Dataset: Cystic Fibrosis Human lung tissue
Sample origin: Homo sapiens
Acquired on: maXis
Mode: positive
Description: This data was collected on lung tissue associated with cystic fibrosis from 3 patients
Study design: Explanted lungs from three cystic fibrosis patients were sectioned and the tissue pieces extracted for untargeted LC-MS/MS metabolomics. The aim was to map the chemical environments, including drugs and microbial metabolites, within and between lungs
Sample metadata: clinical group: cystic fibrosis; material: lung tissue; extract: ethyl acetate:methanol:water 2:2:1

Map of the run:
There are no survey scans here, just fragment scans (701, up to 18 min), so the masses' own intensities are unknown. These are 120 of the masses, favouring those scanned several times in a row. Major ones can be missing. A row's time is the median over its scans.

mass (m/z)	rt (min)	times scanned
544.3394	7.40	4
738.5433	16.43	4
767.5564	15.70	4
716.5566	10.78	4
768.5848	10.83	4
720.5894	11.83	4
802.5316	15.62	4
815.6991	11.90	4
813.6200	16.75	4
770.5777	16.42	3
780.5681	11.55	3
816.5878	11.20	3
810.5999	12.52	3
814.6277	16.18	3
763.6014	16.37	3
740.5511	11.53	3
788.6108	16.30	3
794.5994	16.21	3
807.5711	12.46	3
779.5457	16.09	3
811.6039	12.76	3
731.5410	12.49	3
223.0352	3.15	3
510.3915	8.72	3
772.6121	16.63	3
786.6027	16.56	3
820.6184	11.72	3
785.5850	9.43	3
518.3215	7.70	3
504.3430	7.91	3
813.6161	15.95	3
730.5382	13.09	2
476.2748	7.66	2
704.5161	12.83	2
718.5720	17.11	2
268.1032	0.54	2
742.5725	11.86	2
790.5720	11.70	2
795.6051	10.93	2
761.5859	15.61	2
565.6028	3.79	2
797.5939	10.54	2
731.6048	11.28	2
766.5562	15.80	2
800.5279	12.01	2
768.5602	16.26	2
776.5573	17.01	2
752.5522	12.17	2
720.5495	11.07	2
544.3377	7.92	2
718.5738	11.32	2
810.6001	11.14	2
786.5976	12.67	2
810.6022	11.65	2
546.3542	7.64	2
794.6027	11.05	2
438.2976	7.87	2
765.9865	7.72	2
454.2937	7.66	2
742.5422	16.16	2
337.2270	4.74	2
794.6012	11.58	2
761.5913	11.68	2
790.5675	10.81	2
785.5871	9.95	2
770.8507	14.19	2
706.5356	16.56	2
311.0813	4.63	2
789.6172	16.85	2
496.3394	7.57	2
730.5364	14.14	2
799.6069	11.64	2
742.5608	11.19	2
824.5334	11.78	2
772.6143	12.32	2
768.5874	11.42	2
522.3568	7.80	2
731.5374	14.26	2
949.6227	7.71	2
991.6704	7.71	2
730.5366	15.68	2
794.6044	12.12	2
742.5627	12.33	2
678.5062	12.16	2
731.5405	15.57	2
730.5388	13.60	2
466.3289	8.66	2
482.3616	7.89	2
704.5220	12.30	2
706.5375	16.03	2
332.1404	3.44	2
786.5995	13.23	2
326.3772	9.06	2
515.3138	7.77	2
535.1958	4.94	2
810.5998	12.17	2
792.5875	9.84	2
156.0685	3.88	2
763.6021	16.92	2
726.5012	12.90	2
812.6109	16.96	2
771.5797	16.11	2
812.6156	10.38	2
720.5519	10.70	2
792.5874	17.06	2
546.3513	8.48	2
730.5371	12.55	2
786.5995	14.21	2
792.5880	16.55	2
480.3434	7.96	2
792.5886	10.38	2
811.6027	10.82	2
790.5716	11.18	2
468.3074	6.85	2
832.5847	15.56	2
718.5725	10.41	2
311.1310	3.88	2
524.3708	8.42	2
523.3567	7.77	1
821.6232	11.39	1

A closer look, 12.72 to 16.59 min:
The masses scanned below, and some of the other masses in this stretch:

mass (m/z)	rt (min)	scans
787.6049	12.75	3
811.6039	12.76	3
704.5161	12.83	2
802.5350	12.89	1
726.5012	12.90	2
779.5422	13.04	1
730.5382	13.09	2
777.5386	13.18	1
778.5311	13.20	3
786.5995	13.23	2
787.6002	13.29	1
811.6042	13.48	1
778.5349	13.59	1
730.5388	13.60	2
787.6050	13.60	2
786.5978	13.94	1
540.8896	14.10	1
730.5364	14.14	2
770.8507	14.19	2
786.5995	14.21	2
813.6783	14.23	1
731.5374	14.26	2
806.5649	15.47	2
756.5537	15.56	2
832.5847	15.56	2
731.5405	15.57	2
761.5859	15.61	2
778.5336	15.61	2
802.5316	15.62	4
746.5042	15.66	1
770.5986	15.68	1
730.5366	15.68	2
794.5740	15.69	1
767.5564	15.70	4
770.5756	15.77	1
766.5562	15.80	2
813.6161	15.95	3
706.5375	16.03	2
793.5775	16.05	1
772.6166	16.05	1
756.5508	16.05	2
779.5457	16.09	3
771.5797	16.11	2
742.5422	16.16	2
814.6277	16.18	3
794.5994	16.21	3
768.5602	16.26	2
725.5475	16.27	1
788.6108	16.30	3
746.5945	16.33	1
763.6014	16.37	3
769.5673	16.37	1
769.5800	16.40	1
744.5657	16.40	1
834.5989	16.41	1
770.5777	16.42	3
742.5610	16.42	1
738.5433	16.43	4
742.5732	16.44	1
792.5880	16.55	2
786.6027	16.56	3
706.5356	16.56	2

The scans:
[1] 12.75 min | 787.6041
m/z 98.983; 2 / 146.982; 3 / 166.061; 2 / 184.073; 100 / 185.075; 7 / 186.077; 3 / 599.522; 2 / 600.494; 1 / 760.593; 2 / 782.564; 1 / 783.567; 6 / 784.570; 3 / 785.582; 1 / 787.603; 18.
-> Ion formula C44H85NO8P+; adduct and structure open. What was isolated is the M+1 isotope of that ion. Estimated probability 0.95.

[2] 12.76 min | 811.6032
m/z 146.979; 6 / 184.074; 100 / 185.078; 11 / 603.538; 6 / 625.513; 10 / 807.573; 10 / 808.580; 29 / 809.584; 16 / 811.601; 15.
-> Likely the lipid PC 38:4 (C46H84NO8P, [M+H]+). What was isolated is the M+1 isotope of that ion. Estimated probability 0.81.

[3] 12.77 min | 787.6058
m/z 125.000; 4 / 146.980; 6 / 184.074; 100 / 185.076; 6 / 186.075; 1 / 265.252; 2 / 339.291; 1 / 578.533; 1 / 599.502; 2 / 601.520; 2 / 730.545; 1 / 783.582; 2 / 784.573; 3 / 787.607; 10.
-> Ion formula probably C44H85NO8P+. What was isolated is the M+1 isotope of that ion. Estimated probability 0.89.

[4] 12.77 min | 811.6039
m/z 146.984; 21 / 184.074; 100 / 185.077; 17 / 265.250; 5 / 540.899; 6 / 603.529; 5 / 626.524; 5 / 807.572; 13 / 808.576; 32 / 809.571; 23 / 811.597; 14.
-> Likely the lipid PC 38:4 (C46H84NO8P, [M+H]+). What was isolated is the M+1 isotope of that ion. Estimated probability 0.79.

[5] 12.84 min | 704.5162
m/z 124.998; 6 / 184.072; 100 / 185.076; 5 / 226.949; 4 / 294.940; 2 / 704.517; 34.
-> Likely formula C38H74NO8P ([M+H]+, ion C38H75NO8P+). Estimated probability 0.79.

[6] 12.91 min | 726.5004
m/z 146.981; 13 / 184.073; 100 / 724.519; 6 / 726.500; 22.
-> Elutes with scan 5, and together they fit one molecule, C38H74NO8P, as [M+H]+ there and [M+Na]+ here. Going by this scan only: Likely the lipid PC 32:4 (C40H72NO8P, [M+H]+). Estimated probability 0.75.

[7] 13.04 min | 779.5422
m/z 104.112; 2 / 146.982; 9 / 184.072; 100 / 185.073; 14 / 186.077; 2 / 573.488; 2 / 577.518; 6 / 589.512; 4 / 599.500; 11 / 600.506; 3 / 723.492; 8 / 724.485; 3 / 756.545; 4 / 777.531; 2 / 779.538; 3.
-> Tentatively the lipid PC 36:6 (C44H76NO8P, [M+H]+). What was isolated is the M+1 isotope of that ion. Estimated probability 0.69.

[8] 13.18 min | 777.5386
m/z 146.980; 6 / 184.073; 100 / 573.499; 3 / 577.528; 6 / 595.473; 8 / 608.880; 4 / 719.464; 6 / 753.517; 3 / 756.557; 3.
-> Likely the lipid PS 34:2 (C40H74NO10P, [M+NH4]+). Estimated probability 0.72.
Peak formulas, by exact mass:
- 719.464: C36H68N2O10P+

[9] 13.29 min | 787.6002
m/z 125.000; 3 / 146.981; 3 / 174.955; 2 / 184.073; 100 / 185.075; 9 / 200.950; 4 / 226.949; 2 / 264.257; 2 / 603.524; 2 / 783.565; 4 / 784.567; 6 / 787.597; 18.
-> Ion formula probably C44H85NO8P+. What was isolated is the M+1 isotope of that ion. Estimated probability 0.85.

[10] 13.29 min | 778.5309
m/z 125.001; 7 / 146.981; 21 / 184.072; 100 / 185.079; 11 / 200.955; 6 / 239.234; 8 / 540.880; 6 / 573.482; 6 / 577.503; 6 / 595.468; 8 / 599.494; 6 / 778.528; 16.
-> Likely formula C44H76NO8P ([M+H]+, ion C44H77NO8P+). Estimated probability 0.89.
Peak formulas, by exact mass:
- 778.528: C44H77NO8P+ (precursor)
- 239.234: C16H31O+

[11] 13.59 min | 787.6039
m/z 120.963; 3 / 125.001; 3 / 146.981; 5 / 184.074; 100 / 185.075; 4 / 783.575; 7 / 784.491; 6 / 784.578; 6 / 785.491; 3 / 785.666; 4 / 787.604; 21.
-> Ion formula probably C44H85NO8P+. What was isolated is the M+1 isotope of that ion. Estimated probability 0.89.

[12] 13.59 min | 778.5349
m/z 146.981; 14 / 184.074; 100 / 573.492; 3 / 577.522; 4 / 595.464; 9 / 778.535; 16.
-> Likely formula C44H76NO8P ([M+H]+, ion C44H77NO8P+). Estimated probability 0.82.

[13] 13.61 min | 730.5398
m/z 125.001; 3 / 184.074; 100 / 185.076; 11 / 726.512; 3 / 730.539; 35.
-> Likely formula C40H76NO8P ([M+H]+, ion C40H77NO8P+). Estimated probability 0.86.

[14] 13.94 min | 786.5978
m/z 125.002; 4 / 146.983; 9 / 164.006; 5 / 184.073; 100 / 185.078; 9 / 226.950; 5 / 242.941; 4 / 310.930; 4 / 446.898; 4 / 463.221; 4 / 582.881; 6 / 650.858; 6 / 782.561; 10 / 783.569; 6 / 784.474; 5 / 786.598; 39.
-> Ion formula probably C44H85NO8P+. This scan alone may not settle the call. Estimated probability 0.75.

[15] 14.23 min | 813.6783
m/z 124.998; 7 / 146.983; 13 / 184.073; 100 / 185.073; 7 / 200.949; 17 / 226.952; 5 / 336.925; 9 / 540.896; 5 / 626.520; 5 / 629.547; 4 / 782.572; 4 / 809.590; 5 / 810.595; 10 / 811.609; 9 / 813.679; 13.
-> Likely formula C47H93N2O6P ([M+H]+, ion C47H94N2O6P+). Estimated probability 0.91.

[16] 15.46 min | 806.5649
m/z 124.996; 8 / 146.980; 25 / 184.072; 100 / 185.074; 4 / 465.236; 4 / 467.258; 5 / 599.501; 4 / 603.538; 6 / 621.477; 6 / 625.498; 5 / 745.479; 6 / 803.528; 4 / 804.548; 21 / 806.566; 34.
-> Likely formula C46H80NO8P ([M+H]+, ion C46H81NO8P+). Estimated probability 0.93.
Peak formulas, by exact mass:
- 806.566: C46H81NO8P+ (precursor)
- 603.538: C39H71O4+
- 599.501: C39H67O4+
- 467.258: C25H40O6P+
- 465.236: C25H38O6P+

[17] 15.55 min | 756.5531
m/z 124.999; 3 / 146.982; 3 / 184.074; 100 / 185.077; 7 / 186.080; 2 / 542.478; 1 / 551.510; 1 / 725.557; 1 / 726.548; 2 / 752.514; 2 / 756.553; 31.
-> Likely formula C42H78NO8P ([M+H]+, ion C42H79NO8P+). Estimated probability 0.98.

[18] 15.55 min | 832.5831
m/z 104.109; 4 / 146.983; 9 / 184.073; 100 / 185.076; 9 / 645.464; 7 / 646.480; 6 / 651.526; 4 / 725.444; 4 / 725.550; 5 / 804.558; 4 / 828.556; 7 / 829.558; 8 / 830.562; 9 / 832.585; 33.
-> Likely formula C48H82NO8P ([M+H]+, ion C48H83NO8P+). Estimated probability 0.94. Likely class: Glycerophospholipids.
Peak formulas, by exact mass:
- 832.585: C48H83NO8P+ (precursor)
- 725.550: C42H78O7P+
- 646.480: C35H69NO7P+
- 645.464: C39H66O5P+

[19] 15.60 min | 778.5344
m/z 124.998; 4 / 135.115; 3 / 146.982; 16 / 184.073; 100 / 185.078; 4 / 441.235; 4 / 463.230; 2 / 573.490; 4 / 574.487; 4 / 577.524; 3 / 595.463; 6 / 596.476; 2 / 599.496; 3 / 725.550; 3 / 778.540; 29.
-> Lipid PC 36:6 (C44H76NO8P, [M+H]+); chains and positions are not fixed. Estimated probability 0.97.

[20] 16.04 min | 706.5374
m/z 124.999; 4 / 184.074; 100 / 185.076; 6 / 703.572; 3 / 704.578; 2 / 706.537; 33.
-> Lipid: PC 30:0 (C38H76NO8P, [M+H]+).

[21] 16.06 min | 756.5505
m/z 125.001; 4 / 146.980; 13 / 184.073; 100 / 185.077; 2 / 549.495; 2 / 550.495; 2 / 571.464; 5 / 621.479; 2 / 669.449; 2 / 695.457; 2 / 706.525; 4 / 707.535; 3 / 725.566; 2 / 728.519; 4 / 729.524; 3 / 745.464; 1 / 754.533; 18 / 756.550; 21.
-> Lipid PC 34:3 (C42H78NO8P, [M+H]+); chains and positions are not fixed. Estimated probability 0.98.
Peak formulas, by exact mass:
- 756.550: C42H79NO8P+ (precursor)
- 728.519: C40H75NO8P+

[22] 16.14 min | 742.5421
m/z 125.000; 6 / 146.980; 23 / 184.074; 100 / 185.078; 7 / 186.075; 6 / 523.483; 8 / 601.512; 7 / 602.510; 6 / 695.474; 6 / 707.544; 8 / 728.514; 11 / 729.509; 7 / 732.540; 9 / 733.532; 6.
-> Likely formula C41H76NO8P ([M+H]+, ion C41H77NO8P+). Estimated probability 0.91.
Peak formulas, by exact mass:
- 728.514: C40H75NO8P+
- 602.510: C38H68NO4+
- 523.483: C37H63O+
- 186.075: C8H12NO4+

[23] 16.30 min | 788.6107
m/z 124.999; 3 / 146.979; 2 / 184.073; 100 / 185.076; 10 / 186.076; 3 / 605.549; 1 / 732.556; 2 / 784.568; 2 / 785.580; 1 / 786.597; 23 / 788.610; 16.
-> Likely formula C44H86NO8P ([M+H]+, ion C44H87NO8P+). Estimated probability 0.96.

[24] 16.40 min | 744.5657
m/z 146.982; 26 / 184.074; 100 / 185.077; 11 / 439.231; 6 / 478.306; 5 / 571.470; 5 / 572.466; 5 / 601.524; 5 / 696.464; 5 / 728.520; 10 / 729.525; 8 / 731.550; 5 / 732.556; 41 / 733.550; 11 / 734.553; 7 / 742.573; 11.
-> Ion formula probably C40H79N3O7P+. Estimated probability 0.51.
Peak formulas, by exact mass:
- 478.306: C22H45N3O6P+

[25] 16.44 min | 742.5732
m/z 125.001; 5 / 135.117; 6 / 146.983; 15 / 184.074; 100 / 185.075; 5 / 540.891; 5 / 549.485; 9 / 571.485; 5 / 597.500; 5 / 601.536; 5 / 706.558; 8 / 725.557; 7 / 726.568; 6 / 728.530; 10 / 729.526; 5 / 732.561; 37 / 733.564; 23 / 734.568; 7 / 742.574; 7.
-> Likely formula C42H80NO7P ([M+H]+, ion C42H81NO7P+). Estimated probability 0.94. Likely class: Glycerophospholipids.
Peak formulas, by exact mass:
- 742.574: C42H81NO7P+ (precursor)
- 597.500: C36H70O4P+
- 571.485: C34H68O4P+
- 549.485: C35H65O4+
- 135.117: C10H15+

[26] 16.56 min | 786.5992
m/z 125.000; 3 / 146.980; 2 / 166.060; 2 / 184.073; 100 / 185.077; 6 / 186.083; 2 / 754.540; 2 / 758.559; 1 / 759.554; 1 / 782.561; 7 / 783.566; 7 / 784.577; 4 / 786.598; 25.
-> [M+H]+ of PC 36:2, C44H84NO8P (rule-based lipid annotation).

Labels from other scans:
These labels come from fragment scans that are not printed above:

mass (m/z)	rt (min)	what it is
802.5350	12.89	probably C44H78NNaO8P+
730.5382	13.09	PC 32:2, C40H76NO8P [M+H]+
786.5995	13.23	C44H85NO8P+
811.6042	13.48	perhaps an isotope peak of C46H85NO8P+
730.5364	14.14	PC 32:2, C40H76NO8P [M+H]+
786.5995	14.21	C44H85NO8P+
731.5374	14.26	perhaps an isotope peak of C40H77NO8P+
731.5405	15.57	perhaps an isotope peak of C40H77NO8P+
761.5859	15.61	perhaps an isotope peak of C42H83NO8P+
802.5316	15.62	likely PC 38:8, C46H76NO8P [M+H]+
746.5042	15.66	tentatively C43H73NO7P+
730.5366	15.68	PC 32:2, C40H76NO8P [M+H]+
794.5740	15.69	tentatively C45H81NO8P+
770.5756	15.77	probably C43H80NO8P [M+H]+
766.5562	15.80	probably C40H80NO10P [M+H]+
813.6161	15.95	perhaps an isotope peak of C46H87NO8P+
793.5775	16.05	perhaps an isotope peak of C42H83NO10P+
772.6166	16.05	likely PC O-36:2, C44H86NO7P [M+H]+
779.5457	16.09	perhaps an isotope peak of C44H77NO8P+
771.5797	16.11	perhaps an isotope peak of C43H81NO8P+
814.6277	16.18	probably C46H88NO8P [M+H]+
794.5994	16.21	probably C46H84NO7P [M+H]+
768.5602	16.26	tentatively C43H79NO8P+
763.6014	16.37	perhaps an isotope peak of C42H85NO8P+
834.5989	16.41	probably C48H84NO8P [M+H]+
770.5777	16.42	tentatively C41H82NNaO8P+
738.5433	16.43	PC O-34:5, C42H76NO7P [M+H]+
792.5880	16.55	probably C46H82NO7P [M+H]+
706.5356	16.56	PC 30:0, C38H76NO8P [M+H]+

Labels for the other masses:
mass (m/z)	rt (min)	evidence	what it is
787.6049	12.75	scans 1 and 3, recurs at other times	perhaps an isotope peak of C44H85NO8P+ (perhaps background, or a peak's tail)
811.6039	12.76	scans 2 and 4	perhaps an isotope peak of C46H85NO8P+
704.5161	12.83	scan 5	probably C38H74NO8P [M+H]+
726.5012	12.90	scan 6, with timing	likely PC 32:4, C40H72NO8P [M+H]+, though it may just be [M+Na]+ of the molecule that gives 704.5161 (C38H74NO8P)
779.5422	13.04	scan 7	perhaps an isotope peak of C44H77NO8P+
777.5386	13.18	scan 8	likely PS 34:2, C40H74NO10P [M+NH4]+
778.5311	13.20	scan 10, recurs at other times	probably C44H76NO8P [M+H]+ (perhaps background, or a peak's tail)
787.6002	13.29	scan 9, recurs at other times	perhaps an isotope peak of C44H85NO8P+ (perhaps background, or a peak's tail)
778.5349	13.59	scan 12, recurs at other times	probably C44H76NO8P [M+H]+ (perhaps background, or a peak's tail)
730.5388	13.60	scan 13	probably C40H76NO8P [M+H]+
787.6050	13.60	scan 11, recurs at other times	perhaps an isotope peak of C44H85NO8P+ (perhaps background, or a peak's tail)
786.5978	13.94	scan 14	tentatively C44H85NO8P+
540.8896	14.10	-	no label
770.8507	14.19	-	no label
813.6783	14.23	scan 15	probably C47H93N2O6P [M+H]+
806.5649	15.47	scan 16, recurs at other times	probably C46H80NO8P [M+H]+ (perhaps background, or a peak's tail)
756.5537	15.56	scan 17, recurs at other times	probably C42H78NO8P [M+H]+ (perhaps background, or a peak's tail)
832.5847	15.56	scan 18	probably C48H82NO8P [M+H]+
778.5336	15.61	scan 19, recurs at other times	PC 36:6, C44H76NO8P [M+H]+ (perhaps background, or a peak's tail)
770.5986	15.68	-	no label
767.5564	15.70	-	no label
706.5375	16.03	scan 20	PC 30:0, C38H76NO8P [M+H]+
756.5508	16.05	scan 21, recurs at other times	PC 34:3, C42H78NO8P [M+H]+ (perhaps background, or a peak's tail)
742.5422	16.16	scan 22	probably C41H76NO8P [M+H]+
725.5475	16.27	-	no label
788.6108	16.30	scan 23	probably C44H86NO8P [M+H]+
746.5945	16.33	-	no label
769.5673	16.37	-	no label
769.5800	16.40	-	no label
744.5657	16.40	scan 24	tentatively C40H79N3O7P+
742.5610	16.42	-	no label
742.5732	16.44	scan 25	probably C42H80NO7P [M+H]+
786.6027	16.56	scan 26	PC 36:2, C44H84NO8P [M+H]+